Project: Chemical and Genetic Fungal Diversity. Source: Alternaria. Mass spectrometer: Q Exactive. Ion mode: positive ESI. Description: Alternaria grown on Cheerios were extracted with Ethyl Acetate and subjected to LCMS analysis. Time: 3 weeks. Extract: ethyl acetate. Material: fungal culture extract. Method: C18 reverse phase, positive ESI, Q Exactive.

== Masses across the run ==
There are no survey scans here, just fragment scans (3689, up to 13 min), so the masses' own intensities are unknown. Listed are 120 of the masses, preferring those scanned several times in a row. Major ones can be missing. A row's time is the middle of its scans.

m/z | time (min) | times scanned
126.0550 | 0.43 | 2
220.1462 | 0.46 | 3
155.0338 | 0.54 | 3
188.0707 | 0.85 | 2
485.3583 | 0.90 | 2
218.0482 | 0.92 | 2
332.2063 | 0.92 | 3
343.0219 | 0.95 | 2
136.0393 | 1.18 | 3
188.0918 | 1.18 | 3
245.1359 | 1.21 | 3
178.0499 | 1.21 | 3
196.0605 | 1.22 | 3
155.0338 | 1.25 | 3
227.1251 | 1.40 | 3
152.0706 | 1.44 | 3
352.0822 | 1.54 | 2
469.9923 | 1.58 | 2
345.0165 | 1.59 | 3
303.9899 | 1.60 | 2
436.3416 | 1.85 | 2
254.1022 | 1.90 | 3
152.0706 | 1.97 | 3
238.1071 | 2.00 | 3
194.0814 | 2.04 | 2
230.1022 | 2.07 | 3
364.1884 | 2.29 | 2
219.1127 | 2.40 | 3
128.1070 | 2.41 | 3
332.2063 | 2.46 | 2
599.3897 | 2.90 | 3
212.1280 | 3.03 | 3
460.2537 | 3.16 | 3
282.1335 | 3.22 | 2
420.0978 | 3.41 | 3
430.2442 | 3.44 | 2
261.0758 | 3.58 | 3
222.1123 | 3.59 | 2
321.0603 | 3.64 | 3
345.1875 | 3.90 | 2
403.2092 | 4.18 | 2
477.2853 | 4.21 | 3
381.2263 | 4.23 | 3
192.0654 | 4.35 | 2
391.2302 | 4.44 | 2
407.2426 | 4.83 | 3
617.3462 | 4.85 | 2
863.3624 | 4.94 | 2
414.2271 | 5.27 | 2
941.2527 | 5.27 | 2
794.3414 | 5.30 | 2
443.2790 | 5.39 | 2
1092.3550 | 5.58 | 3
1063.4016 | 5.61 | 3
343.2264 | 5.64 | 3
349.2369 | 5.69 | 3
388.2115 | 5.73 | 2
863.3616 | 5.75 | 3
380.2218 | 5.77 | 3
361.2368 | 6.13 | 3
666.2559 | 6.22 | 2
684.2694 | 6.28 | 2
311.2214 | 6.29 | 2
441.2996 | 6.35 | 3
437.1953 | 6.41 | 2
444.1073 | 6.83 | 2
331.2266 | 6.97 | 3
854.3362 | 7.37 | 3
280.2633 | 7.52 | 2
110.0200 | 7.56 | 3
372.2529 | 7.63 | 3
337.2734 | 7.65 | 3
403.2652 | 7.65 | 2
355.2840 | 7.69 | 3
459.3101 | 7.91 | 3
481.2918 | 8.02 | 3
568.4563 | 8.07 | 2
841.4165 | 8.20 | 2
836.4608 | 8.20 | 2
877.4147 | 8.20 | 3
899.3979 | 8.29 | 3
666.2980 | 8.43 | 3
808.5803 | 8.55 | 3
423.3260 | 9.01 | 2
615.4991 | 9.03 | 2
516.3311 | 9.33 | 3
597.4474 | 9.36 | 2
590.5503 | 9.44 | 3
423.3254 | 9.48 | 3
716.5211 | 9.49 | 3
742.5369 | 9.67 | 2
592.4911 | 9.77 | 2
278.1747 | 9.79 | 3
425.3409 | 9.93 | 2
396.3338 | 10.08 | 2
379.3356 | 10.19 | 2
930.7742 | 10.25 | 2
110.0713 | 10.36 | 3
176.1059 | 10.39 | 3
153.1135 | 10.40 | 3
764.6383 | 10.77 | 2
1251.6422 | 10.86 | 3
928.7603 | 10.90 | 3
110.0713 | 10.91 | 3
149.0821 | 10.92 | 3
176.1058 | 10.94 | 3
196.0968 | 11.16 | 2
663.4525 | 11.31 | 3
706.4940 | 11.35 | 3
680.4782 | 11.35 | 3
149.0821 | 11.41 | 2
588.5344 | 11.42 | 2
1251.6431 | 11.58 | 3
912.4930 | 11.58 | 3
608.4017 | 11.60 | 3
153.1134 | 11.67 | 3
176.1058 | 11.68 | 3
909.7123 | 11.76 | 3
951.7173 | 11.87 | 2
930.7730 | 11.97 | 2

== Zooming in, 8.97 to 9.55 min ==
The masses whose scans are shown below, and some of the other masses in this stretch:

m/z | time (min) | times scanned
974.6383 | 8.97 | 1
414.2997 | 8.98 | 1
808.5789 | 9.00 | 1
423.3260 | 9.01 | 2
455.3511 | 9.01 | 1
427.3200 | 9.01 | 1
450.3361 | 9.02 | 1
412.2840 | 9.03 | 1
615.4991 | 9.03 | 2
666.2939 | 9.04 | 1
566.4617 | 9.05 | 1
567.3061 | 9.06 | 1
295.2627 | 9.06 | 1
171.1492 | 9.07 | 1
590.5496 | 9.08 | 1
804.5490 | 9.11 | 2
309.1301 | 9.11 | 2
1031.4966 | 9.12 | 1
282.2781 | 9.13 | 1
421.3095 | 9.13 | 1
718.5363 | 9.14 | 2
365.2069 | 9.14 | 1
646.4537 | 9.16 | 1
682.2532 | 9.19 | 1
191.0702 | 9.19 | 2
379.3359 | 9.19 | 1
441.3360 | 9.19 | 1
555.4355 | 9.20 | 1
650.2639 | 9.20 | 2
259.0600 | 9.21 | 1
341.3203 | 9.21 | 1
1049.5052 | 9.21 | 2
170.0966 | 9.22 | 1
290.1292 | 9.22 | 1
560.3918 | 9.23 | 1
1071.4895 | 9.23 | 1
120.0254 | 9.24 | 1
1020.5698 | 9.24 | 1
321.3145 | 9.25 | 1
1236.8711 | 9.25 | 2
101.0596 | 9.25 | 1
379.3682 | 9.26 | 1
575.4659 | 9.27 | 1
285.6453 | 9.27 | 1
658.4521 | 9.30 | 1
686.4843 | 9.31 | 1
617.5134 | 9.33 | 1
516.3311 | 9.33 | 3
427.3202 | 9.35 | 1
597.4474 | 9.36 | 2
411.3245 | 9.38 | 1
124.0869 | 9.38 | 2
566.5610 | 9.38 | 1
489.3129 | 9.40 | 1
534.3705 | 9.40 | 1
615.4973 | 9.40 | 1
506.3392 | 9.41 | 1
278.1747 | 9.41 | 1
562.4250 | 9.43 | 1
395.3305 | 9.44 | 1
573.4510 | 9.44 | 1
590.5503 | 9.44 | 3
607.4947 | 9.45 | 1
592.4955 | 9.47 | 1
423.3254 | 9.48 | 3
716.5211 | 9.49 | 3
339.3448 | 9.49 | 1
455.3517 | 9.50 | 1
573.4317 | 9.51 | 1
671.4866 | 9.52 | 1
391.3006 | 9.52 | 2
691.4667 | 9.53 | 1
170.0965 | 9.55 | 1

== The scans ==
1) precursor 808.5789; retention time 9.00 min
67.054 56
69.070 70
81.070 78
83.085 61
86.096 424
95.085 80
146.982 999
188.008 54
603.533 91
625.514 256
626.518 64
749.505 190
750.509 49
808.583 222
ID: C44H84NNaO8P+; most likely C44H84NO8P as [M+Na]+. No structure assigned. Likely class: Glycerophospholipids.
Peak assignments:
m/z 808.583 C44H84NNaO8P+ (precursor)
m/z 188.008 C4H8NNaO4P+
m/z 146.982 C2H5NaO4P+
m/z 95.085 C7H11+
m/z 86.096 C5H12N+
m/z 83.085 C6H11+
m/z 81.070 C6H9+
m/z 69.070 C5H9+
m/z 67.054 C5H7+

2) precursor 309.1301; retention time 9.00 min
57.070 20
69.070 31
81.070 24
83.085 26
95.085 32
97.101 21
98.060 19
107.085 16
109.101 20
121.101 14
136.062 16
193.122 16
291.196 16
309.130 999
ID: C14H22NaO6+; most likely C14H22O6 as [M+Na]+. No structure assigned.
Peak assignments:
m/z 309.130 C14H22NaO6+ (precursor)
m/z 193.122 C12H17O2+
m/z 121.101 C9H13+
m/z 109.101 C8H13+
m/z 107.085 C8H11+
m/z 97.101 C7H13+
m/z 95.085 C7H11+
m/z 83.085 C6H11+
m/z 81.070 C6H9+
m/z 69.070 C5H9+
m/z 57.070 C4H9+

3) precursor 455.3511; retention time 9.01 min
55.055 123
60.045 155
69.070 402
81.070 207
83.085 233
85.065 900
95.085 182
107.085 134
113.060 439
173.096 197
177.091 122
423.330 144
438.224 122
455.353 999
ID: Composition C30H47O3+; not identified further.
Peak assignments:
m/z 455.353 C30H47O3+ (precursor)
m/z 177.091 C11H13O2+
m/z 173.096 C12H13O+
m/z 113.060 C6H9O2+
m/z 107.085 C8H11+
m/z 95.085 C7H11+
m/z 85.065 C5H9O+
m/z 83.085 C6H11+
m/z 81.070 C6H9+
m/z 69.070 C5H9+
m/z 55.055 C4H7+

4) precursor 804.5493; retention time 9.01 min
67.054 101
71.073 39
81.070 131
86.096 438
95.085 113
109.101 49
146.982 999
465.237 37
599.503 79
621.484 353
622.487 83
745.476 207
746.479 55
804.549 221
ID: Tentatively the lipid PC 36:4 (C44H80NO8P, [M+Na]+).
Peak assignments:
m/z 804.549 C44H80NNaO8P+ (precursor)
m/z 745.476 C41H71NaO8P+ (loss of C3H9N)
m/z 146.982 C2H5NaO4P+
m/z 109.101 C8H13+
m/z 95.085 C7H11+
m/z 86.096 C5H12N+
m/z 81.070 C6H9+
m/z 67.054 C5H7+

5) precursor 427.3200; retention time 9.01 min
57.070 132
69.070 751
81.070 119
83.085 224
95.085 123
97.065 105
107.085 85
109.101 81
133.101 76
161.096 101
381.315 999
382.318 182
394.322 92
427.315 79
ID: C28H43O3+; most likely C28H42O3 as [M+H]+. No structure assigned. Likely class: Steroids and steroid derivatives.
Peak assignments:
m/z 427.315 C28H43O3+ (precursor)
m/z 381.315 C27H41O+ (loss of CH2O2)
m/z 161.096 C11H13O+
m/z 133.101 C10H13+
m/z 109.101 C8H13+
m/z 107.085 C8H11+
m/z 97.065 C6H9O+
m/z 95.085 C7H11+
m/z 83.085 C6H11+
m/z 81.070 C6H9+
m/z 69.070 C5H9+
m/z 57.070 C4H9+

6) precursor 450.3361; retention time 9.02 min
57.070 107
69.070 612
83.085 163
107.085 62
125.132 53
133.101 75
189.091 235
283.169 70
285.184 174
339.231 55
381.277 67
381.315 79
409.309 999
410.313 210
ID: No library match. Ranked ion formulas (unconfirmed): C30H44NO2+, score 0.83. Under C30H44NO2+: assigned ions: 409.309 C28H41O2+, 381.315 C27H41O+, 339.231 C23H31O2+, 285.184 C19H25O2+, 283.169 C19H23O2+, 189.091 C12H13O2+, 133.101 C10H13+, 125.132 C9H17+, 107.085 C8H11+, 83.085 C6H11+, 69.070 C5H9+, 57.070 C4H9+.

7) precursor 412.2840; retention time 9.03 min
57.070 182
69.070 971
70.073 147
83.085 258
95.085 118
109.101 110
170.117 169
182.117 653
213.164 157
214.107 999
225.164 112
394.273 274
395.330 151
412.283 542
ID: C26H38NO3+; most likely C26H37NO3 as [M+H]+. No structure assigned.
Peak assignments:
m/z 412.283 C26H38NO3+ (precursor)
m/z 394.273 C26H36NO2+ (loss of H2O)
m/z 225.164 C17H21+
m/z 213.164 C16H21+
m/z 182.117 C10H16NO2+
m/z 170.117 C9H16NO2+
m/z 109.101 C8H13+
m/z 95.085 C7H11+
m/z 83.085 C6H11+
m/z 69.070 C5H9+
m/z 57.070 C4H9+

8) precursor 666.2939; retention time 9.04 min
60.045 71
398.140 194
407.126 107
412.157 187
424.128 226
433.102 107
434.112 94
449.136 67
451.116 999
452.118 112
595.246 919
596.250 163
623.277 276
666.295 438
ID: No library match. Formula: undetermined. Small ions: 60.045 C2H6NO+.

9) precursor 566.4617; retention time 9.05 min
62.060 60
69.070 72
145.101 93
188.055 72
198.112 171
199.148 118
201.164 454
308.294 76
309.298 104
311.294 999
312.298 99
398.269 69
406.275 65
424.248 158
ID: [M+NH4]+ of C30H60O8; a weak lead is CCCCCCCCCCCCCCCCCC(=O)OCCOCCOCCOCCOCCOCCO or something close to it. Likely class: Fatty Acyls.
Peak assignments:
m/z 311.294 C20H39O2+
m/z 308.294 C20H38NO+
m/z 201.164 C15H21+
m/z 199.148 C15H19+
m/z 198.112 C10H16NO3+
m/z 188.055 C7H10NO5+
m/z 145.101 C11H13+
m/z 69.070 C5H9+

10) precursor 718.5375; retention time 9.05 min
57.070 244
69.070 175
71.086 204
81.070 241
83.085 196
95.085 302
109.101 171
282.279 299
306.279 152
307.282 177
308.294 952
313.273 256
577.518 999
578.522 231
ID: PE 34:1, C39H76NO8P, [M+H]+; phosphatidylethanolamine by its class-specific fragments. Sum composition; the individual chains are not resolved.
Peak assignments:
m/z 577.518 C37H69O4+
m/z 313.273 C19H37O3+
m/z 308.294 C20H38NO+
m/z 306.279 C20H36NO+
m/z 282.279 C18H36NO+
m/z 109.101 C8H13+
m/z 95.085 C7H11+
m/z 83.085 C6H11+
m/z 81.070 C6H9+
m/z 71.086 C5H11+
m/z 69.070 C5H9+
m/z 57.070 C4H9+

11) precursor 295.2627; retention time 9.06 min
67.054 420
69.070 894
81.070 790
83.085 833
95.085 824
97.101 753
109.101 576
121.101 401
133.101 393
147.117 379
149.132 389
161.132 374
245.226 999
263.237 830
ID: Tentatively the lipid FA 18:1;O methyl ester (C19H36O3, [M+H-H2O]+).
Peak assignments:
m/z 263.237 C18H31O+ (loss of CH4O)
m/z 245.226 C18H29+
m/z 161.132 C12H17+
m/z 149.132 C11H17+
m/z 147.117 C11H15+
m/z 133.101 C10H13+
m/z 121.101 C9H13+
m/z 109.101 C8H13+
m/z 97.101 C7H13+
m/z 95.085 C7H11+
m/z 83.085 C6H11+
m/z 81.070 C6H9+
m/z 69.070 C5H9+
m/z 67.054 C5H7+

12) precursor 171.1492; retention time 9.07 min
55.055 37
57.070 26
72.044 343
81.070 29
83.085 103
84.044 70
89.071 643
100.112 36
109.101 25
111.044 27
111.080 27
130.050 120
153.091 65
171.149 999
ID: C9H19N2O+; most likely C9H18N2O as [M+H]+. No structure assigned.
Peak assignments:
m/z 171.149 C9H19N2O+ (precursor)
m/z 111.080 C7H11O+ (loss of C2H8N2)
m/z 100.112 C6H14N+ (loss of C3H5NO)
m/z 89.071 C3H9N2O+ (loss of C6H10)
m/z 84.044 C4H6NO+ (loss of C5H13N)
m/z 83.085 C6H11+ (loss of C3H8N2O)
m/z 81.070 C6H9+ (loss of C3H10N2O)
m/z 72.044 C3H6NO+ (loss of C6H13N)
m/z 55.055 C4H7+
Candidates for C9H18N2O [M+H]+, with the chance of each:
3-Cyclohexyl-1,1-dimethylurea, CN(C)C(=O)NC1CCCCC1: 0.14
something else: 0.86

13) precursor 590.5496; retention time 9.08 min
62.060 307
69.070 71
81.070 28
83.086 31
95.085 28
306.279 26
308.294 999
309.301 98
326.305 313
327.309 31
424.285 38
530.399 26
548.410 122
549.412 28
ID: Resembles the [M+H-H2O]+ spectrum of Cer 36:2;O2 (m/z 546.5245); the precursor differs by +C2H4O. Ion formula C38H72NO3+. The link is tentative.
Peak assignments:
m/z 326.305 C20H40NO2+
m/z 308.294 C20H38NO+
m/z 95.085 C7H11+
m/z 83.086 C6H11+
m/z 81.070 C6H9+

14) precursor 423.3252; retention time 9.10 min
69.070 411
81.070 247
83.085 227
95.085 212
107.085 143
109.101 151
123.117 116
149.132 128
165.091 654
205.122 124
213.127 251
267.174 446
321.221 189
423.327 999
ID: Tentative composition C29H43O2+.
Peak assignments:
m/z 423.327 C29H43O2+ (precursor)
m/z 321.221 C23H29O+
m/z 267.174 C19H23O+
m/z 213.127 C15H17O+
m/z 205.122 C13H17O2+
m/z 165.091 C10H13O2+
m/z 149.132 C11H17+
m/z 123.117 C9H15+
m/z 109.101 C8H13+
m/z 107.085 C8H11+
m/z 95.085 C7H11+
m/z 83.085 C6H11+
m/z 81.070 C6H9+
m/z 69.070 C5H9+

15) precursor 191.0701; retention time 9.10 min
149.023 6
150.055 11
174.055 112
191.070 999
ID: Reads as calcium adduct ion (CaC5H15N2O3+). This scan alone may not settle the call.

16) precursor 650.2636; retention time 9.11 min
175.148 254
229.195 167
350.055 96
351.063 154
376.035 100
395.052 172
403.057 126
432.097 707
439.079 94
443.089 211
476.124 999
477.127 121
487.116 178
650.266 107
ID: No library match. Formula: undetermined.

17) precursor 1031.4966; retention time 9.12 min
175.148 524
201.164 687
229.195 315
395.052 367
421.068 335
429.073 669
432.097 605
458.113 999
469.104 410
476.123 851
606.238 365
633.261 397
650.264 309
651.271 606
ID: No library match. Formula: undetermined.

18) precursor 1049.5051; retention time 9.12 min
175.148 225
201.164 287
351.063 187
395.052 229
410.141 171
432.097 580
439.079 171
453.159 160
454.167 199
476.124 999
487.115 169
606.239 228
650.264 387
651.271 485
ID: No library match. Formula: undetermined.

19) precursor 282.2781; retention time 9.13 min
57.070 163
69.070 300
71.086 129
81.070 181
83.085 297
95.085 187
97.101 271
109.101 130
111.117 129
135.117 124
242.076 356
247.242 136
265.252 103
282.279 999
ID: Composition C18H36NO+; not identified further. Likely class: Fatty Acyls.
Peak assignments:
m/z 282.279 C18H36NO+ (precursor)
m/z 265.252 C18H33O+ (loss of NH3)
m/z 247.242 C18H31+ (loss of H2O + NH3)
m/z 135.117 C10H15+
m/z 111.117 C8H15+
m/z 109.101 C8H13+
m/z 97.101 C7H13+
m/z 95.085 C7H11+
m/z 83.085 C6H11+
m/z 81.070 C6H9+
m/z 71.086 C5H11+
m/z 69.070 C5H9+
m/z 57.070 C4H9+

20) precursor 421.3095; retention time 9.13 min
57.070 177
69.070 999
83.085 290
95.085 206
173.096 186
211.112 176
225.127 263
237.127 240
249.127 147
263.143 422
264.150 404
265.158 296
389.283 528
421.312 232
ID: Tentative composition C29H41O2+.
Peak assignments:
m/z 421.312 C29H41O2+ (precursor)
m/z 389.283 C28H37O+ (loss of CH4O)
m/z 265.158 C19H21O+
m/z 264.150 C19H20O+•
m/z 263.143 C19H19O+
m/z 249.127 C18H17O+
m/z 237.127 C17H17O+
m/z 225.127 C16H17O+
m/z 211.112 C15H15O+
m/z 173.096 C12H13O+
m/z 95.085 C7H11+
m/z 83.085 C6H11+
m/z 69.070 C5H9+
m/z 57.070 C4H9+

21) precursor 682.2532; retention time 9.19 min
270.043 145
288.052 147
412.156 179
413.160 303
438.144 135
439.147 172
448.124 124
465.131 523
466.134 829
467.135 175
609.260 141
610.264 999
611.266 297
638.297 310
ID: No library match. Formula: undetermined.

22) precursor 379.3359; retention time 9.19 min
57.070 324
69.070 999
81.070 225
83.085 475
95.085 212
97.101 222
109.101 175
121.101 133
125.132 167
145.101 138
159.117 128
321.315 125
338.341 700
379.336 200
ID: Composition C28H43+; not identified further. Likely class: Steroids and steroid derivatives. This scan alone may not settle the call.
Peak assignments:
m/z 379.336 C28H43+ (precursor)
m/z 159.117 C12H15+
m/z 145.101 C11H13+
m/z 125.132 C9H17+
m/z 121.101 C9H13+
m/z 109.101 C8H13+
m/z 97.101 C7H13+
m/z 95.085 C7H11+
m/z 83.085 C6H11+
m/z 81.070 C6H9+
m/z 69.070 C5H9+
m/z 57.070 C4H9+
Candidates, with the chance of each:
Ergosterol, CC(C)C(C)C=CC(C)C1CCC2C3=CC=C4CC(O)CCC4(C)C3CCC21C as [M+H-H2O]+: 0.23
CC(C)C(C)C=CC(C)C1CCC2C3C(O)C=C4CC(O)CCC4(C)C3CCC12C as [M+H-2H2O]+: 0.07
CC1=C(C=CC2=CCCC3(C)C2CCC3C(C)C=CC(C)C(C)C)CC(O)CC1 as [M+H-H2O]+: 0.04
ergosta-7,22-diene-3beta,6beta-diol, CC(C)C(C)C=CC(C)C1CCC2C3=CC(O)C4CC(O)CCC4(C)C3CCC21C as [M+H-2H2O]+: 0.03
something else: 0.63

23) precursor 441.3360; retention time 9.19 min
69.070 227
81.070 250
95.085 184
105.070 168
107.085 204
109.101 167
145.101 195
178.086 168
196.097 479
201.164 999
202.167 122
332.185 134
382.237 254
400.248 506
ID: C29H45O3+; most likely C29H44O3 as [M+H]+. No structure assigned. Likely class: Prenol lipids. This scan alone may not settle the call.
Peak assignments:
m/z 201.164 C15H21+
m/z 145.101 C11H13+
m/z 109.101 C8H13+
m/z 107.085 C8H11+
m/z 105.070 C8H9+
m/z 95.085 C7H11+
m/z 81.070 C6H9+
m/z 69.070 C5H9+
Candidates for C29H44O3 [M+H]+, with the chance of each:
Vatiquinone, CC(C)=CCCC(C)=CCCC(C)=CCCC(C)(O)CCC1=C(C)C(=O)C(C)=C(C)C1=O: 0.38
13'-hydroxy-alpha-tocotrienol, CC(=CCCC(C)=CCCC(C)=CCCC1(C)CCc2c(C)c(O)c(C)c(C)c2O1)CO: 0.06
CC(C)=CCCC(C)=CCCC(C)=CCCC1(C)CCc2c(CO)c(O)c(C)c(C)c2O1: 0.05
something else: 0.51

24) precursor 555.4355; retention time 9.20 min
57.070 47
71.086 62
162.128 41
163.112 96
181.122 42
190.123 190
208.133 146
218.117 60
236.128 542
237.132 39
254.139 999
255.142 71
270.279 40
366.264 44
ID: Tentative composition C31H59N2O6+.
Peak assignments:
m/z 366.264 C21H36NO4+
m/z 270.279 C17H36NO+
m/z 254.139 C13H20NO4+
m/z 236.128 C13H18NO3+
m/z 218.117 C13H16NO2+
m/z 208.133 C12H18NO2+
m/z 190.123 C12H16NO+
m/z 181.122 C11H17O2+
m/z 163.112 C11H15O+
m/z 162.128 C11H16N+
m/z 71.086 C5H11+
m/z 57.070 C4H9+

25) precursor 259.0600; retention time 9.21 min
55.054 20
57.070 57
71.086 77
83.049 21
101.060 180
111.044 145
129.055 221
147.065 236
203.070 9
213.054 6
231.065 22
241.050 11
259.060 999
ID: Tentative composition C14H11O5+.

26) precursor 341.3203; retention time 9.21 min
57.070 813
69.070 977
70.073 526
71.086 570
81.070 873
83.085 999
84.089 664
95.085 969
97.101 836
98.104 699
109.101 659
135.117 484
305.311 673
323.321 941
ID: Composition C25H41+; not identified further. This scan alone may not settle the call.
Peak assignments:
m/z 135.117 C10H15+
m/z 109.101 C8H13+
m/z 97.101 C7H13+
m/z 95.085 C7H11+
m/z 83.085 C6H11+
m/z 81.070 C6H9+
m/z 71.086 C5H11+
m/z 69.070 C5H9+
m/z 57.070 C4H9+

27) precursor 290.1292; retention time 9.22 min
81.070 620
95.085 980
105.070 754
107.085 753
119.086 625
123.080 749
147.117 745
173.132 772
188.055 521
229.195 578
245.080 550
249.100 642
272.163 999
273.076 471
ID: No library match. Formula: undetermined. Small ions: 173.132 C13H17+, 147.117 C11H15+, 123.080 C8H11O+, 119.086 C9H11+, 107.085 C8H11+, 105.070 C8H9+, 95.085 C7H11+, 81.070 C6H9+.

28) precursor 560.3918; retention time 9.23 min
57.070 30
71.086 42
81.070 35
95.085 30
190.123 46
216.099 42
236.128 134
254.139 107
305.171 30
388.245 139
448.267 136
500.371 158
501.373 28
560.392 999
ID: C31H55NNaO6+; most likely C31H55NO6 as [M+Na]+. No structure assigned. This scan alone may not settle the call.
Peak assignments:
m/z 560.392 C31H55NNaO6+ (precursor)
m/z 500.371 C29H51NNaO4+ (loss of C2H4O2)
m/z 448.267 C23H39NNaO6+
m/z 388.245 C21H35NNaO4+
m/z 305.171 C16H26NaO4+
m/z 254.139 C13H20NO4+
m/z 236.128 C13H18NO3+
m/z 216.099 C11H15NNaO2+
m/z 190.123 C12H16NO+
m/z 95.085 C7H11+
m/z 81.070 C6H9+
m/z 71.086 C5H11+
m/z 57.070 C4H9+

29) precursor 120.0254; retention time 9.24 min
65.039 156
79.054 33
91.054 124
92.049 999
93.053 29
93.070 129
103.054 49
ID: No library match. Formula: undetermined.

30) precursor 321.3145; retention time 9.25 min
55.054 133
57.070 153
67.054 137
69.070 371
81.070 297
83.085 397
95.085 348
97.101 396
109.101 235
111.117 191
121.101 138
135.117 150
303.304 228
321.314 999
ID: Composition C22H41O+; not identified further. Likely class: Fatty Acyls.
Peak assignments:
m/z 321.314 C22H41O+ (precursor)
m/z 303.304 C22H39+ (loss of H2O)
m/z 135.117 C10H15+
m/z 121.101 C9H13+
m/z 111.117 C8H15+
m/z 109.101 C8H13+
m/z 97.101 C7H13+
m/z 95.085 C7H11+
m/z 83.085 C6H11+
m/z 81.070 C6H9+
m/z 69.070 C5H9+
m/z 67.054 C5H7+
m/z 57.070 C4H9+
m/z 55.054 C4H7+

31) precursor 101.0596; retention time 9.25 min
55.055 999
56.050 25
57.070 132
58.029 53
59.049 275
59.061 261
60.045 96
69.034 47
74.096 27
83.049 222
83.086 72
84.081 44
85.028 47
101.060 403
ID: [M+H]+ of C5H8O2; probably 5-valerolactone, O=C1CCCCO1 or a near isomer. Likely class: Lactones.
Peak assignments:
m/z 101.060 C5H9O2+ (precursor)
m/z 85.028 C4H5O2+ (loss of CH4)
m/z 83.049 C5H7O+ (loss of H2O)
m/z 69.034 C4H5O+ (loss of CH4O)
m/z 59.049 C3H7O+ (loss of C2H2O)
m/z 57.070 C4H9+ (loss of CO2)
m/z 55.055 C4H7+ (loss of CH2O2)
Candidates for C5H8O2 [M+H]+, with the chance of each:
5-valerolactone, O=C1CCCCO1: 0.28
Gamma-Valerolactone, CC1CCC(=O)O1: 0.04
something else: 0.68

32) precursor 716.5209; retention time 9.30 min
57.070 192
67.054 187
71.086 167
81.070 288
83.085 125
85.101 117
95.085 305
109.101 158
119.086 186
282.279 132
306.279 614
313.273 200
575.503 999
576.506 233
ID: [M+H]+ of PE 34:2, C39H74NO8P (rule-based lipid annotation).
Peak assignments:
m/z 575.503 C37H67O4+
m/z 313.273 C19H37O3+
m/z 306.279 C20H36NO+
m/z 282.279 C18H36NO+
m/z 119.086 C9H11+
m/z 109.101 C8H13+
m/z 95.085 C7H11+
m/z 85.101 C6H13+
m/z 83.085 C6H11+
m/z 81.070 C6H9+
m/z 71.086 C5H11+
m/z 67.054 C5H7+
m/z 57.070 C4H9+

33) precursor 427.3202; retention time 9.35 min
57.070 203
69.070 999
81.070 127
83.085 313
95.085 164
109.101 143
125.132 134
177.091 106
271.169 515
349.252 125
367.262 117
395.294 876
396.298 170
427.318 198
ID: Composition C28H43O3+; not identified further.
Peak assignments:
m/z 427.318 C28H43O3+ (precursor)
m/z 395.294 C27H39O2+ (loss of CH4O)
m/z 367.262 C25H35O2+ (loss of C3H8O)
m/z 349.252 C25H33O+
m/z 271.169 C18H23O2+
m/z 177.091 C11H13O2+
m/z 125.132 C9H17+
m/z 109.101 C8H13+
m/z 95.085 C7H11+
m/z 83.085 C6H11+
m/z 81.070 C6H9+
m/z 69.070 C5H9+
m/z 57.070 C4H9+

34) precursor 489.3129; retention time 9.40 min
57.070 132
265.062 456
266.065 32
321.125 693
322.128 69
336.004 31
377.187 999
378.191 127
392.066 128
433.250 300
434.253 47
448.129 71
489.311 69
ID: C29H46O4P+; most likely C29H45O4P as [M+H]+. No structure assigned. Likely class: Organic phosphoric acids and derivatives.
Peak assignments:
m/z 489.311 C29H46O4P+ (precursor)
m/z 433.250 C25H38O4P+ (loss of C4H8)
m/z 377.187 C21H30O4P+
m/z 321.125 C17H22O4P+
m/z 265.062 C13H14O4P+
m/z 57.070 C4H9+

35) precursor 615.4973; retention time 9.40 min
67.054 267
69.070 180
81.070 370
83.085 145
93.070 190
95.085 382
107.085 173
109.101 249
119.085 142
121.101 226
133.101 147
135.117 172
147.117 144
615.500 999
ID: Composition C39H67O5+; not identified further. Likely class: Glycerolipids.
Peak assignments:
m/z 615.500 C39H67O5+ (precursor)
m/z 147.117 C11H15+
m/z 135.117 C10H15+
m/z 133.101 C10H13+
m/z 121.101 C9H13+
m/z 119.085 C9H11+
m/z 109.101 C8H13+
m/z 107.085 C8H11+
m/z 95.085 C7H11+
m/z 93.070 C7H9+
m/z 83.085 C6H11+
m/z 81.070 C6H9+
m/z 69.070 C5H9+
m/z 67.054 C5H7+

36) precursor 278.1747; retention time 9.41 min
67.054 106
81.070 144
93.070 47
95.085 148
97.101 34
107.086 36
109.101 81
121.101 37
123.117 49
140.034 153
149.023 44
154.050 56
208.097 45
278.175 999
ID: C16H24NO3+; most likely C16H23NO3 as [M+H]+. No structure assigned.
Peak assignments:
m/z 278.175 C16H24NO3+ (precursor)
m/z 208.097 C11H14NO3+ (loss of C5H10)
m/z 154.050 C7H8NO3+
m/z 149.023 C8H5O3+
m/z 140.034 C6H6NO3+
m/z 123.117 C9H15+
m/z 121.101 C9H13+
m/z 109.101 C8H13+
m/z 107.086 C8H11+
m/z 97.101 C7H13+
m/z 95.085 C7H11+
m/z 93.070 C7H9+
m/z 81.070 C6H9+
m/z 67.054 C5H7+
Candidates for C16H23NO3 [M+H]+, with the chance of each:
Cordypyridone B, C=CC1(C)CC(C)CC(C)C1c1c(O)ccn(O)c1=O: 0.18
CC1CC(C)C2c3c(ccn(O)c3=O)OC(C)C2(C)C1: 0.08
Asperpyridone A, COn1ccc2c(c1=O)C1C(C)CC(C)CC1C(C)O2: 0.04
Hypocrellutin A, CC1CC(C)C2c3c(ccn(O)c3=O)OC(C)(C1)C2C: 0.04
Methyl pyridoxatin, C=CC1CC(C)CC(C)C1c1c(O)ccn(OC)c1=O: 0.03
something else: 0.63

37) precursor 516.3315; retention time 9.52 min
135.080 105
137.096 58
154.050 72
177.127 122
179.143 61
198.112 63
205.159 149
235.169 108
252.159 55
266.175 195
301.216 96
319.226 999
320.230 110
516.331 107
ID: Tentative composition C30H46NO6+.
Peak assignments:
m/z 516.331 C30H46NO6+ (precursor)
m/z 319.226 C20H31O3+
m/z 301.216 C20H29O2+
m/z 266.175 C15H24NO3+
m/z 252.159 C14H22NO3+
m/z 235.169 C15H23O2+
m/z 205.159 C14H21O+
m/z 198.112 C10H16NO3+
m/z 179.143 C12H19O+
m/z 177.127 C12H17O+
m/z 154.050 C7H8NO3+
m/z 137.096 C9H13O+
m/z 135.080 C9H11O+

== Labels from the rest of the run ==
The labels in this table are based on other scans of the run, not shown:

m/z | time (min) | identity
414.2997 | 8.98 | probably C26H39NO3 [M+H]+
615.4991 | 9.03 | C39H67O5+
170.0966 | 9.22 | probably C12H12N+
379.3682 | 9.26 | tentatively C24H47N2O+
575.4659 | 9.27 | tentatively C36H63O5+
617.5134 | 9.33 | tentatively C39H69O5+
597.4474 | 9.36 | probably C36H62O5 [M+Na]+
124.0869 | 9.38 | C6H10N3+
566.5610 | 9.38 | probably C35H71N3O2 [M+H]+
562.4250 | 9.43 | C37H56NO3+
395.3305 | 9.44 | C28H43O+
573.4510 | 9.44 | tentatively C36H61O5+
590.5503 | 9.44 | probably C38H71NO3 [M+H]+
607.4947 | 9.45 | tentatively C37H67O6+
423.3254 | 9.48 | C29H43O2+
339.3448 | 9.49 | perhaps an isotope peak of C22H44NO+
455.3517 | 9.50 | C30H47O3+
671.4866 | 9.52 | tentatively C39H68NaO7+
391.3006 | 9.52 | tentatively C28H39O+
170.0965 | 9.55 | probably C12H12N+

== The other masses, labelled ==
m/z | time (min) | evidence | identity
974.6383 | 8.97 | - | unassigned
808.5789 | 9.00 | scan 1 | probably C44H84NO8P [M+Na]+
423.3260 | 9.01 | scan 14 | tentatively C29H43O2+
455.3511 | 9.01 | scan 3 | C30H47O3+
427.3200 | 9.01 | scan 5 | probably C28H42O3 [M+H]+
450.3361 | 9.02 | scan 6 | unassigned
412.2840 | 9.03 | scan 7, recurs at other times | probably C26H37NO3 [M+H]+ (perhaps background, or a peak's tail)
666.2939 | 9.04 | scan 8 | unassigned
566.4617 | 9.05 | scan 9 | tentatively CCCCCCCCCCCCCCCCCC(=O)OCCOCCOCCOCCOCCOCCO or an isomer, C30H60O8 [M+NH4]+, usually a lab contaminant
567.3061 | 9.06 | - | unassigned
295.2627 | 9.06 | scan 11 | tentatively FA 18:1;O methyl ester, C19H36O3 [M+H-H2O]+
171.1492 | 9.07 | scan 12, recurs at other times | probably C9H18N2O [M+H]+ (perhaps background, or a peak's tail)
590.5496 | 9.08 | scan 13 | C38H72NO3+
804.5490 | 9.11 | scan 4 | tentatively PC 36:4, C44H80NO8P [M+Na]+
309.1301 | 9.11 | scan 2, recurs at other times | probably C14H22O6 [M+Na]+ (perhaps background, or a peak's tail)
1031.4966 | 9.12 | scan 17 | unassigned
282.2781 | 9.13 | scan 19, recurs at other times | C18H36NO+ (perhaps background, or a peak's tail)
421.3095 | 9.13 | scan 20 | tentatively C29H41O2+
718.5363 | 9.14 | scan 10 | PE 34:1, C39H76NO8P [M+H]+
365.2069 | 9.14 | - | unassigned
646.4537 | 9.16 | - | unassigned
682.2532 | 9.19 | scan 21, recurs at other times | unassigned (perhaps background, or a peak's tail)
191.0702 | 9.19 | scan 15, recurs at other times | probably a calcium adduct ion (perhaps background, or a peak's tail)
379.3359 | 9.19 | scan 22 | probably C28H43+
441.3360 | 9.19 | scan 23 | probably C29H44O3 [M+H]+
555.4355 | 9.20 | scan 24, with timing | probably [M+NH4]+ of the molecule that gives 560.3918 (C31H55NO6)
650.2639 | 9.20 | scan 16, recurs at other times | unassigned (perhaps background, or a peak's tail)
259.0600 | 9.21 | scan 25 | tentatively C14H11O5+
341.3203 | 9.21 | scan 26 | probably C25H41+
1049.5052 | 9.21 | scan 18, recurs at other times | unassigned (perhaps background, or a peak's tail)
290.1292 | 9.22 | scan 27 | unassigned
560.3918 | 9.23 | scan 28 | probably C31H55NO6 [M+Na]+
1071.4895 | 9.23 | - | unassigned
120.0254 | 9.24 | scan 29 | unassigned
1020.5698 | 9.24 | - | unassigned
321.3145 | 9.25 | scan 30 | C22H41O+
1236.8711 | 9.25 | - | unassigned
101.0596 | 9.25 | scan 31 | likely 5-valerolactone or an isomer, C5H8O2 [M+H]+
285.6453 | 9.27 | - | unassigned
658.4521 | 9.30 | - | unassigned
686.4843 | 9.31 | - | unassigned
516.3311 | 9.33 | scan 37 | tentatively C30H46NO6+
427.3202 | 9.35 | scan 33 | C28H43O3+
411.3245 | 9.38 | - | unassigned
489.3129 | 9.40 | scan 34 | probably C29H45O4P [M+H]+
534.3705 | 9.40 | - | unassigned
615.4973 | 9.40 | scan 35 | C39H67O5+
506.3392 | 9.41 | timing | probably [M+NH4]+ of the molecule that gives 489.3129 (C29H45O4P)
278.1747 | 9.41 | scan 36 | probably C16H23NO3 [M+H]+
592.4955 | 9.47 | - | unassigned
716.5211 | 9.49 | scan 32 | PE 34:2, C39H74NO8P [M+H]+
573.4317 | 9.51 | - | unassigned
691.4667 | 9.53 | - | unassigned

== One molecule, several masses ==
- At 9.23 min, 2 masses probably come from one molecule, C31H55NO6: 560.3918 [M+Na]+ and 555.4355 [M+NH4]+.
- At 9.40 min, 2 masses probably come from one molecule, C29H45O4P: 489.3129 [M+H]+ and 506.3392 [M+NH4]+.